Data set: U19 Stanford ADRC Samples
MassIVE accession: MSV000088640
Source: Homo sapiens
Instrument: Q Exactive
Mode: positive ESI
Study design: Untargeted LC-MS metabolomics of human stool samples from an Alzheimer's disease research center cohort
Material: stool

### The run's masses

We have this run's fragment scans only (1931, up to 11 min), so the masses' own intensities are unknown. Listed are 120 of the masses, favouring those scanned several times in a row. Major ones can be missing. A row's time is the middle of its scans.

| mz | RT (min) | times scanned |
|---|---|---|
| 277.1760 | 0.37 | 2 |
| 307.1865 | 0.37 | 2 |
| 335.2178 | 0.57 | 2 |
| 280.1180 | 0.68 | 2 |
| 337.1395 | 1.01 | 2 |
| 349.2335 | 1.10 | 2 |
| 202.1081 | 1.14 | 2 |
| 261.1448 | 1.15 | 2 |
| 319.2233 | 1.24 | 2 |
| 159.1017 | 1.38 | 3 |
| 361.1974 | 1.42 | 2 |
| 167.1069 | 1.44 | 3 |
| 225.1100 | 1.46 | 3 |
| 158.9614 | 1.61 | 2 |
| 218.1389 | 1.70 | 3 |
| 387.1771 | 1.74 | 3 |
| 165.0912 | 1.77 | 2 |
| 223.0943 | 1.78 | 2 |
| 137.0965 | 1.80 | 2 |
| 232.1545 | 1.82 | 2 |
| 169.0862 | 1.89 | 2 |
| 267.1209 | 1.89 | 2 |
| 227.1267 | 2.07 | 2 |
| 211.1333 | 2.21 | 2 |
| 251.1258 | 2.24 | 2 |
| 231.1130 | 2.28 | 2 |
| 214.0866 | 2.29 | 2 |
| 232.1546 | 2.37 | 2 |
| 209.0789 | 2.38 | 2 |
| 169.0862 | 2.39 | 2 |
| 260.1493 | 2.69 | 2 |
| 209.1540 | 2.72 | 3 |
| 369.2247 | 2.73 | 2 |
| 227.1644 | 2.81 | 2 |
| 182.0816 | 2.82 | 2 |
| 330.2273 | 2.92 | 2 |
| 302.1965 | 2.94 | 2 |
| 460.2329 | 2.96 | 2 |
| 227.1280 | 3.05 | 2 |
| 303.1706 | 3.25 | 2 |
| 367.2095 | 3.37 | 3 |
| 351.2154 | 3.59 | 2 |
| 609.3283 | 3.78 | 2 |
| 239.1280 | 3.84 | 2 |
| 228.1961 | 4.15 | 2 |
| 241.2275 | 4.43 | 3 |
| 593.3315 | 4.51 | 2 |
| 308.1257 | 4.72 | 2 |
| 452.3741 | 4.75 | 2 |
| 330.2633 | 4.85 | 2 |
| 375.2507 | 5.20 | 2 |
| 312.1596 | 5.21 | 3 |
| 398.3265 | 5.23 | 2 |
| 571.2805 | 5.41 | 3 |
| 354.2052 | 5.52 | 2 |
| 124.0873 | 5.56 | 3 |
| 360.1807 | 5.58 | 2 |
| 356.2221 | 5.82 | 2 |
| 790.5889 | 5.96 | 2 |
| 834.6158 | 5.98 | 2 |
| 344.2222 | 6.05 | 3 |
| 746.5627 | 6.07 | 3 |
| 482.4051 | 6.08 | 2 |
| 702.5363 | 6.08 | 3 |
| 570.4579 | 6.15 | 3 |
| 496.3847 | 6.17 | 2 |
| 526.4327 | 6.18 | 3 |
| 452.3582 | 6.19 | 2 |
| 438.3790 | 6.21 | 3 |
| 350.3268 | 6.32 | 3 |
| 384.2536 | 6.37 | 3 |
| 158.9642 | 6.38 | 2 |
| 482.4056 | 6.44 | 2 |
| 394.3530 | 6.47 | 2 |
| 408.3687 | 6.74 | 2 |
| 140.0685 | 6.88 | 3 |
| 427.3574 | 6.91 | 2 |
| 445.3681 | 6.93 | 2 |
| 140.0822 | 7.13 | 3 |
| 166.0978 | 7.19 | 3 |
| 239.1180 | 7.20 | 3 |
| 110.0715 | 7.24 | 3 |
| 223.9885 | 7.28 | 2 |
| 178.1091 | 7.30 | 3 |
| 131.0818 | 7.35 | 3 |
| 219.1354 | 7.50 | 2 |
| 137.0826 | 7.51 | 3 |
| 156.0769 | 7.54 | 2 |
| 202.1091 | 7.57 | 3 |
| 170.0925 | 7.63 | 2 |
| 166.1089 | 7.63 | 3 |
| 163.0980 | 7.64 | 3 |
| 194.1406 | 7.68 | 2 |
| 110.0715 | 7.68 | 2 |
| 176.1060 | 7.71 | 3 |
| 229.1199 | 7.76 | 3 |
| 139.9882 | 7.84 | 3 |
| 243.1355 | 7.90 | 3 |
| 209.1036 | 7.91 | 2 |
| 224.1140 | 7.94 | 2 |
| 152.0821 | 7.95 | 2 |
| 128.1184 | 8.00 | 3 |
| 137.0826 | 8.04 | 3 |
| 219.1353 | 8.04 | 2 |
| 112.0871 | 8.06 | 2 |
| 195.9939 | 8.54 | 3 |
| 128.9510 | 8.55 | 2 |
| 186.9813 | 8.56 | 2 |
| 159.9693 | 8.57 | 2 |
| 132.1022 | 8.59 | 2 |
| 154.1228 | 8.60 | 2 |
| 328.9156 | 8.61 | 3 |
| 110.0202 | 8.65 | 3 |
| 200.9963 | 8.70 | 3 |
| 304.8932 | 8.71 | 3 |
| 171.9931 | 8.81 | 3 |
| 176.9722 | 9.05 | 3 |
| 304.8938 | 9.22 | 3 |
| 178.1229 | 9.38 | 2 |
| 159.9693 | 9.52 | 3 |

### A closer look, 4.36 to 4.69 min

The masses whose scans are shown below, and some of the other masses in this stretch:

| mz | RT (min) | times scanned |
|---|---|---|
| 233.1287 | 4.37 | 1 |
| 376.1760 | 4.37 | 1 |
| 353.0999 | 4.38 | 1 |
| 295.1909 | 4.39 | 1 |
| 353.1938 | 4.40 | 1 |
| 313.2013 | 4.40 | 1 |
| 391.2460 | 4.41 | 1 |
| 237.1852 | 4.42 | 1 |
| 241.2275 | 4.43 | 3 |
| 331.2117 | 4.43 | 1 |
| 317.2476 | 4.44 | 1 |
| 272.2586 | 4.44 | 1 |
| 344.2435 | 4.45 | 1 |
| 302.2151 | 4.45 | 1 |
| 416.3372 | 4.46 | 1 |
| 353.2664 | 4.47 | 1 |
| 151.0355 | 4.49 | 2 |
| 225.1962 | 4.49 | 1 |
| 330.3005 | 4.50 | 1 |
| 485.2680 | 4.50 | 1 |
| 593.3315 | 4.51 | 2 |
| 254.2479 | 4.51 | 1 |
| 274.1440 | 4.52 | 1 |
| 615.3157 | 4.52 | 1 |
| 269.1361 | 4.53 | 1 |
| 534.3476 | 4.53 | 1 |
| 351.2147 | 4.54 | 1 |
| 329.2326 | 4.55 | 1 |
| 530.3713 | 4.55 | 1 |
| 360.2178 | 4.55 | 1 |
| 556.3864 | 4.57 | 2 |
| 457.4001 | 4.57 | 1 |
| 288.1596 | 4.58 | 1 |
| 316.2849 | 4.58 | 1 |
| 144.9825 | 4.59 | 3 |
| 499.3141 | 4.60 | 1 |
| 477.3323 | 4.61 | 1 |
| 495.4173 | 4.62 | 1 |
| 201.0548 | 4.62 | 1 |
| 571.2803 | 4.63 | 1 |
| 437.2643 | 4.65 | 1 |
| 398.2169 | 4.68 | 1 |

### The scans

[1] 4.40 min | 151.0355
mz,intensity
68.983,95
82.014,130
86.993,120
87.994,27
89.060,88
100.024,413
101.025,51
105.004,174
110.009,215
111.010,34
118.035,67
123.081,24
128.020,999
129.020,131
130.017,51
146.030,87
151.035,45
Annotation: Likely magnesium adduct ion: MgC5H7N2O2+.

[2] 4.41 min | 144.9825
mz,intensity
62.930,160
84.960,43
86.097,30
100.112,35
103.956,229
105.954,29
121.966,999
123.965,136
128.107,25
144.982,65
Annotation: Reads as inorganic or metal-containing ion.

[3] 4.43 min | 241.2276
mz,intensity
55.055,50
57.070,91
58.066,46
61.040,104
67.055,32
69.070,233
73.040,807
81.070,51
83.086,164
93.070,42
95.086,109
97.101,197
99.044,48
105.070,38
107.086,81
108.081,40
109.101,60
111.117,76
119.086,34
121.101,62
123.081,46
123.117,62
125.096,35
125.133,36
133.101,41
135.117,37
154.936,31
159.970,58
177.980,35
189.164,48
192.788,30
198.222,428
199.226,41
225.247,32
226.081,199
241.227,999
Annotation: Neutral losses: HNCO to 198.222. Fragments: 198.222 C13H28N+, 97.101 C7H13+, 73.040 C2H5N2O+, 69.070 C5H9+. Ion C14H29N2O+, likely [M+H]+ of C14H28N2O; structure open.
Candidates for C14H28N2O [M+H]+, with the chance of each: 5,5-dipentyl-1,3-diazinan-2-one, CCCCCC1(CCCCC)CNC(=O)NC1, p=0.08 | 4-undecylimidazolidin-2-one, CCCCCCCCCCCC1CNC(=O)N1, p=0.08 | not listed, p=0.84

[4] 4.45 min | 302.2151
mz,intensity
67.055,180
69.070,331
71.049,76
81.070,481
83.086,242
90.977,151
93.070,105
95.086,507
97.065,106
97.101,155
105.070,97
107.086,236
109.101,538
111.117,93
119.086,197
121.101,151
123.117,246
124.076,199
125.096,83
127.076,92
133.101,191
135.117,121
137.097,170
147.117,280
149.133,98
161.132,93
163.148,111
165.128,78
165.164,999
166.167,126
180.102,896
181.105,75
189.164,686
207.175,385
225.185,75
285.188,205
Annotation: Neutral losses: NH3 to 285.188. Ion formula probably C16H32NO2S+. A better scan would help confirm this.

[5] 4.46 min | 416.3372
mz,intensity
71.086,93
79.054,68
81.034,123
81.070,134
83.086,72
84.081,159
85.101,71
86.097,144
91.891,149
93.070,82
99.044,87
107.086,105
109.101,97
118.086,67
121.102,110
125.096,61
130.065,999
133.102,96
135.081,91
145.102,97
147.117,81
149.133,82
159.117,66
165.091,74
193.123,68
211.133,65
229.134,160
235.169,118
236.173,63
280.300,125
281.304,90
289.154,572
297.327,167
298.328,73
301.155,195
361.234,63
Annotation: By mass alone: 130.065 C9H8N+, 86.097 C5H12N+, 84.081 C5H10N+, 81.070 C6H9+, 81.034 C5H5O+. Commonly read as 130.065 (indole methylene), 84.081 (lysine or pipecolate immonium), though other structures fit. Formula: undetermined. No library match.

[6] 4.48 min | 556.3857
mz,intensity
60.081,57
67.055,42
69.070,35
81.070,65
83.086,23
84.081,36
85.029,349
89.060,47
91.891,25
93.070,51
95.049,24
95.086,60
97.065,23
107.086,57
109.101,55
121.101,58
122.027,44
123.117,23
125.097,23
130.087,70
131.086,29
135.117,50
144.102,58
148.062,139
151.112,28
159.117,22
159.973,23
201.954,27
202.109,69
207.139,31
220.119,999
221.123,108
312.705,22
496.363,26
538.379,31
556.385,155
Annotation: By mass alone: 148.062 C6H6N5+, 130.087 C6H12NO2+, 95.086 C7H11+, 85.029 C4H5O2+, 81.070 C6H9+. Commonly read as 85.029 (the acylcarnitine marker), though other structures fit. Candidate ion formulas, none certain: C31H50N5O4+ 0.19. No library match.

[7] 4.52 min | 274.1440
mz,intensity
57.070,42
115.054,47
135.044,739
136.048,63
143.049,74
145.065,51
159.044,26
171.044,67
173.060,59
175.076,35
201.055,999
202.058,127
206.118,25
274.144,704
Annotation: Peaks explained: 201.055 C12H9O3+, 135.044 C8H7O2+. [M+H]+, C16H19NO3, O1COc2cc(C=CC=CC(=O)NCC(C)C)ccc21, Piperlonguminine [level 2]. Belongs to Organoheterocyclic compounds / Benzodioxoles.

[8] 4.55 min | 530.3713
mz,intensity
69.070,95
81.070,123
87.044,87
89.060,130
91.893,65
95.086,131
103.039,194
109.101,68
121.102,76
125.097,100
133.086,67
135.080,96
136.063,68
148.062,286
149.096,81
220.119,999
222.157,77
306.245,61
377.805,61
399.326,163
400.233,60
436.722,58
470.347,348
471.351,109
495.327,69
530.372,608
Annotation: By mass alone: 148.062 C6H6N5+, 103.039 C4H7O3+, 95.086 C7H11+, 89.060 C4H9O2+, 81.070 C6H9+. Formula: undetermined. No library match.

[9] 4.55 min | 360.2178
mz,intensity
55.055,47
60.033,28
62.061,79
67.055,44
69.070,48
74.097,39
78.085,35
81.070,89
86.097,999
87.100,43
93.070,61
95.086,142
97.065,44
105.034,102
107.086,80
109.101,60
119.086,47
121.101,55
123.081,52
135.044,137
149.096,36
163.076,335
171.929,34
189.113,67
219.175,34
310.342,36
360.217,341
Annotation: Assigned product ions: 163.076 C10H11O2+, 135.044 C8H7O2+, 95.086 C7H11+, 86.097 C5H12N+. Ion formula probably C21H30NO4+.

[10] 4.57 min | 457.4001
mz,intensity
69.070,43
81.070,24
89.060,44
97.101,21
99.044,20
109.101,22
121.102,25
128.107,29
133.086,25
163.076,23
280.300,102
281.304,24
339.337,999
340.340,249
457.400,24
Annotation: Peaks explained: 339.337 C21H43N2O+, 280.300 C19H38N+. Ion formula probably C26H53N2O4+.

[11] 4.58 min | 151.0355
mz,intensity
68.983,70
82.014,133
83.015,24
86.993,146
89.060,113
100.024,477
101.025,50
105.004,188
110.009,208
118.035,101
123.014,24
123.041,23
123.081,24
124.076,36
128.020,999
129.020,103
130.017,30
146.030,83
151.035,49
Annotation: Likely magnesium adduct ion: MgC5H7N2O2+.

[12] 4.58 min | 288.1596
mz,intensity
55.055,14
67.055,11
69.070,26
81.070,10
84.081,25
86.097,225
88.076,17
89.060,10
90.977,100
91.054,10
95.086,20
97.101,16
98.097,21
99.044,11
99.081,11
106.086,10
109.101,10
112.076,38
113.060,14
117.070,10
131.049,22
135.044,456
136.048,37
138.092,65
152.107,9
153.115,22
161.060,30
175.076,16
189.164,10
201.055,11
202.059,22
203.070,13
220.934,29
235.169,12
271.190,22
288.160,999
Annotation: Fragments: 138.092 C8H12NO+, 135.044 C8H7O2+, 86.097 C5H12N+. C17H21NO3, [M+H]+: Piperanine or an isomer (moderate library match). C(=CCCc1ccc2c(c1)OCO2)C(=O)N1CCCCC1. Class: Organoheterocyclic compounds / Benzodioxoles.

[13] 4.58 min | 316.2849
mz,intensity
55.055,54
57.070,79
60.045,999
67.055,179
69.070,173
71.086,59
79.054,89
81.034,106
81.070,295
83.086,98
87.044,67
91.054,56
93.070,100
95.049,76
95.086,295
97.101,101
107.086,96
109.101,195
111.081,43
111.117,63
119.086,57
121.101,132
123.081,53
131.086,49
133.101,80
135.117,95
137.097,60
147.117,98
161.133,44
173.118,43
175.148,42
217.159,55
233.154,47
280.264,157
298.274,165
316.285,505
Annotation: Fragment formulas: 109.101 C8H13+, 95.086 C7H11+, 81.070 C6H9+, 60.045 C2H6NO+. Composition C18H38NO3+; not identified further.

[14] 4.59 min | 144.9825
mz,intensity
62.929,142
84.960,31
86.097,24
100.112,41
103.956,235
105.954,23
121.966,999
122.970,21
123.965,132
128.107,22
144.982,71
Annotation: Reads as inorganic or metal-containing ion.

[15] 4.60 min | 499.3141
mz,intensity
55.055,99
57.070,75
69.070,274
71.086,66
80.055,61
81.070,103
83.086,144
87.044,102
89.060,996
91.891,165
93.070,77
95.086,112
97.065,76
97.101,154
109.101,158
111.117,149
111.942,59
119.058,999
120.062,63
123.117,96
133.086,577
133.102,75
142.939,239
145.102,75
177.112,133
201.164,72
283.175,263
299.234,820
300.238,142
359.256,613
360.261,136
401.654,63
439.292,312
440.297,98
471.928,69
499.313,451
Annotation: Ion formula probably C27H44N2NaO5+. This ion alone may not settle the call.

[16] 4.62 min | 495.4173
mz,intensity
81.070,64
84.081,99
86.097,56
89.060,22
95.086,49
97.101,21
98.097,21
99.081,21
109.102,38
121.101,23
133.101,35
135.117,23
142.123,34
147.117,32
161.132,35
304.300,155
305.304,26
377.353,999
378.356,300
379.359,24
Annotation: By mass alone: 86.097 C5H12N+, 84.081 C5H10N+, 81.070 C6H9+. Candidate ion formulas, none certain: C29H55N2O4+ 0.12. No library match.

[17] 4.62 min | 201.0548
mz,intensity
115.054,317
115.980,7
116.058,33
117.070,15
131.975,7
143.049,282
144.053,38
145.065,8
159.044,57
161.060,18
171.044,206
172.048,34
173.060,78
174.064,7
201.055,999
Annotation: Fragment formulas: 173.060 C11H9O2+, 171.044 C11H7O2+, 143.049 C10H7O+, 115.054 C9H7+. Composition C12H9O3+; not identified further. Class: Benzodioxoles.

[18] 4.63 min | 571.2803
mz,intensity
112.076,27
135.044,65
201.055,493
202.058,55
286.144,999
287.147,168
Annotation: Assigned product ions: 286.144 C17H20NO3+, 201.055 C12H9O3+. Composition C34H39N2O6+; not identified further. Class: Benzodioxoles.

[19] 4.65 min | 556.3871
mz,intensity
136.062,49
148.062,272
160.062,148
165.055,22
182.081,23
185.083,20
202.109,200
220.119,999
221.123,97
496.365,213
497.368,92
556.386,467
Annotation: Neutral losses: C2H4O2 to 496.365. By mass alone: 160.062 C7H6N5+, 148.062 C6H6N5+. Formula: undetermined. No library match.

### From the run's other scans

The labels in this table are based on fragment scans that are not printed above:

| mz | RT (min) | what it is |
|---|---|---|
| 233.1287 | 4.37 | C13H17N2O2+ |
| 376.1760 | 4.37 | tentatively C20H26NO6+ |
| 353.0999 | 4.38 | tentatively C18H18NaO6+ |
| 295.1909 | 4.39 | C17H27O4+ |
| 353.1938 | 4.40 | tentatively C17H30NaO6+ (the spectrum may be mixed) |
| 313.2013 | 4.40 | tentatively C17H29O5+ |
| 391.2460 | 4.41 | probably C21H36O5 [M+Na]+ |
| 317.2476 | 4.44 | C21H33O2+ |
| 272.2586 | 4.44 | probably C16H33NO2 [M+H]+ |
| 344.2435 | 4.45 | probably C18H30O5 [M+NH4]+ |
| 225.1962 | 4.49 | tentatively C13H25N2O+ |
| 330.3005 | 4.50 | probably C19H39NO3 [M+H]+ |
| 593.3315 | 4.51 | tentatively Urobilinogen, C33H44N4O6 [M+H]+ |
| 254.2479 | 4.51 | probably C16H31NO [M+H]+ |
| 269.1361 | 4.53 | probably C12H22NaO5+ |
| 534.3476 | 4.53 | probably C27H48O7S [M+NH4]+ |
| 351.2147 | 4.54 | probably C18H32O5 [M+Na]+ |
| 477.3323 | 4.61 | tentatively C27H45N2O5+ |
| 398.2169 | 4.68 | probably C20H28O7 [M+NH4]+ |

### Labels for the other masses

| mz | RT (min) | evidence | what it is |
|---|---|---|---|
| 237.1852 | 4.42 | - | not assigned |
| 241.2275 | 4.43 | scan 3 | probably C14H28N2O [M+H]+ |
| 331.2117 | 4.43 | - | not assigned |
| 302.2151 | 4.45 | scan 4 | tentatively C16H32NO2S+ |
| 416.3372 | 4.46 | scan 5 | not assigned |
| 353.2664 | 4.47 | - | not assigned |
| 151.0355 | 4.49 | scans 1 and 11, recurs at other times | probably a magnesium adduct ion (perhaps background, or a peak's tail) |
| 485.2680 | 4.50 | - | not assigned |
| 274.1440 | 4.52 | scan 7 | putatively Piperlonguminine, C16H19NO3 [M+H]+ |
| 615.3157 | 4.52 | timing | probably [M+Na]+ of the molecule that gives 593.3315 (tentatively Urobilinogen) |
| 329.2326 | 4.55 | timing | probably [M+H]+ of the molecule that gives 351.2147 (C18H32O5) |
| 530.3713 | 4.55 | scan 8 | not assigned |
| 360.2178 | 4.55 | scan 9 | tentatively C21H30NO4+ |
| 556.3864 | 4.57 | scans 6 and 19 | not assigned |
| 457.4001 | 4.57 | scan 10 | tentatively C26H53N2O4+ |
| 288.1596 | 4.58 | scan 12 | tentatively Piperanine or an isomer, C17H21NO3 [M+H]+ |
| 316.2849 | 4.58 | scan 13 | C18H38NO3+ |
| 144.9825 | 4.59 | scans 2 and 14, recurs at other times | probably an inorganic or metal-containing ion (perhaps background, or a peak's tail) |
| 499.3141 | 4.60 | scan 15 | tentatively C27H44N2NaO5+ |
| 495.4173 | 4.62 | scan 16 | not assigned |
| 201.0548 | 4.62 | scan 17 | C12H9O3+ |
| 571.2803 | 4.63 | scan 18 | C34H39N2O6+ |
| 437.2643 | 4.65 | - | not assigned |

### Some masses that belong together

- At 4.51 min, 2 masses probably come from one molecule, tentatively Urobilinogen (C33H44N4O6): 593.3315 [M+H]+ and 615.3157 [M+Na]+.
- At 4.54 min, 2 masses probably come from one molecule, C18H32O5: 351.2147 [M+Na]+ and 329.2326 [M+H]+.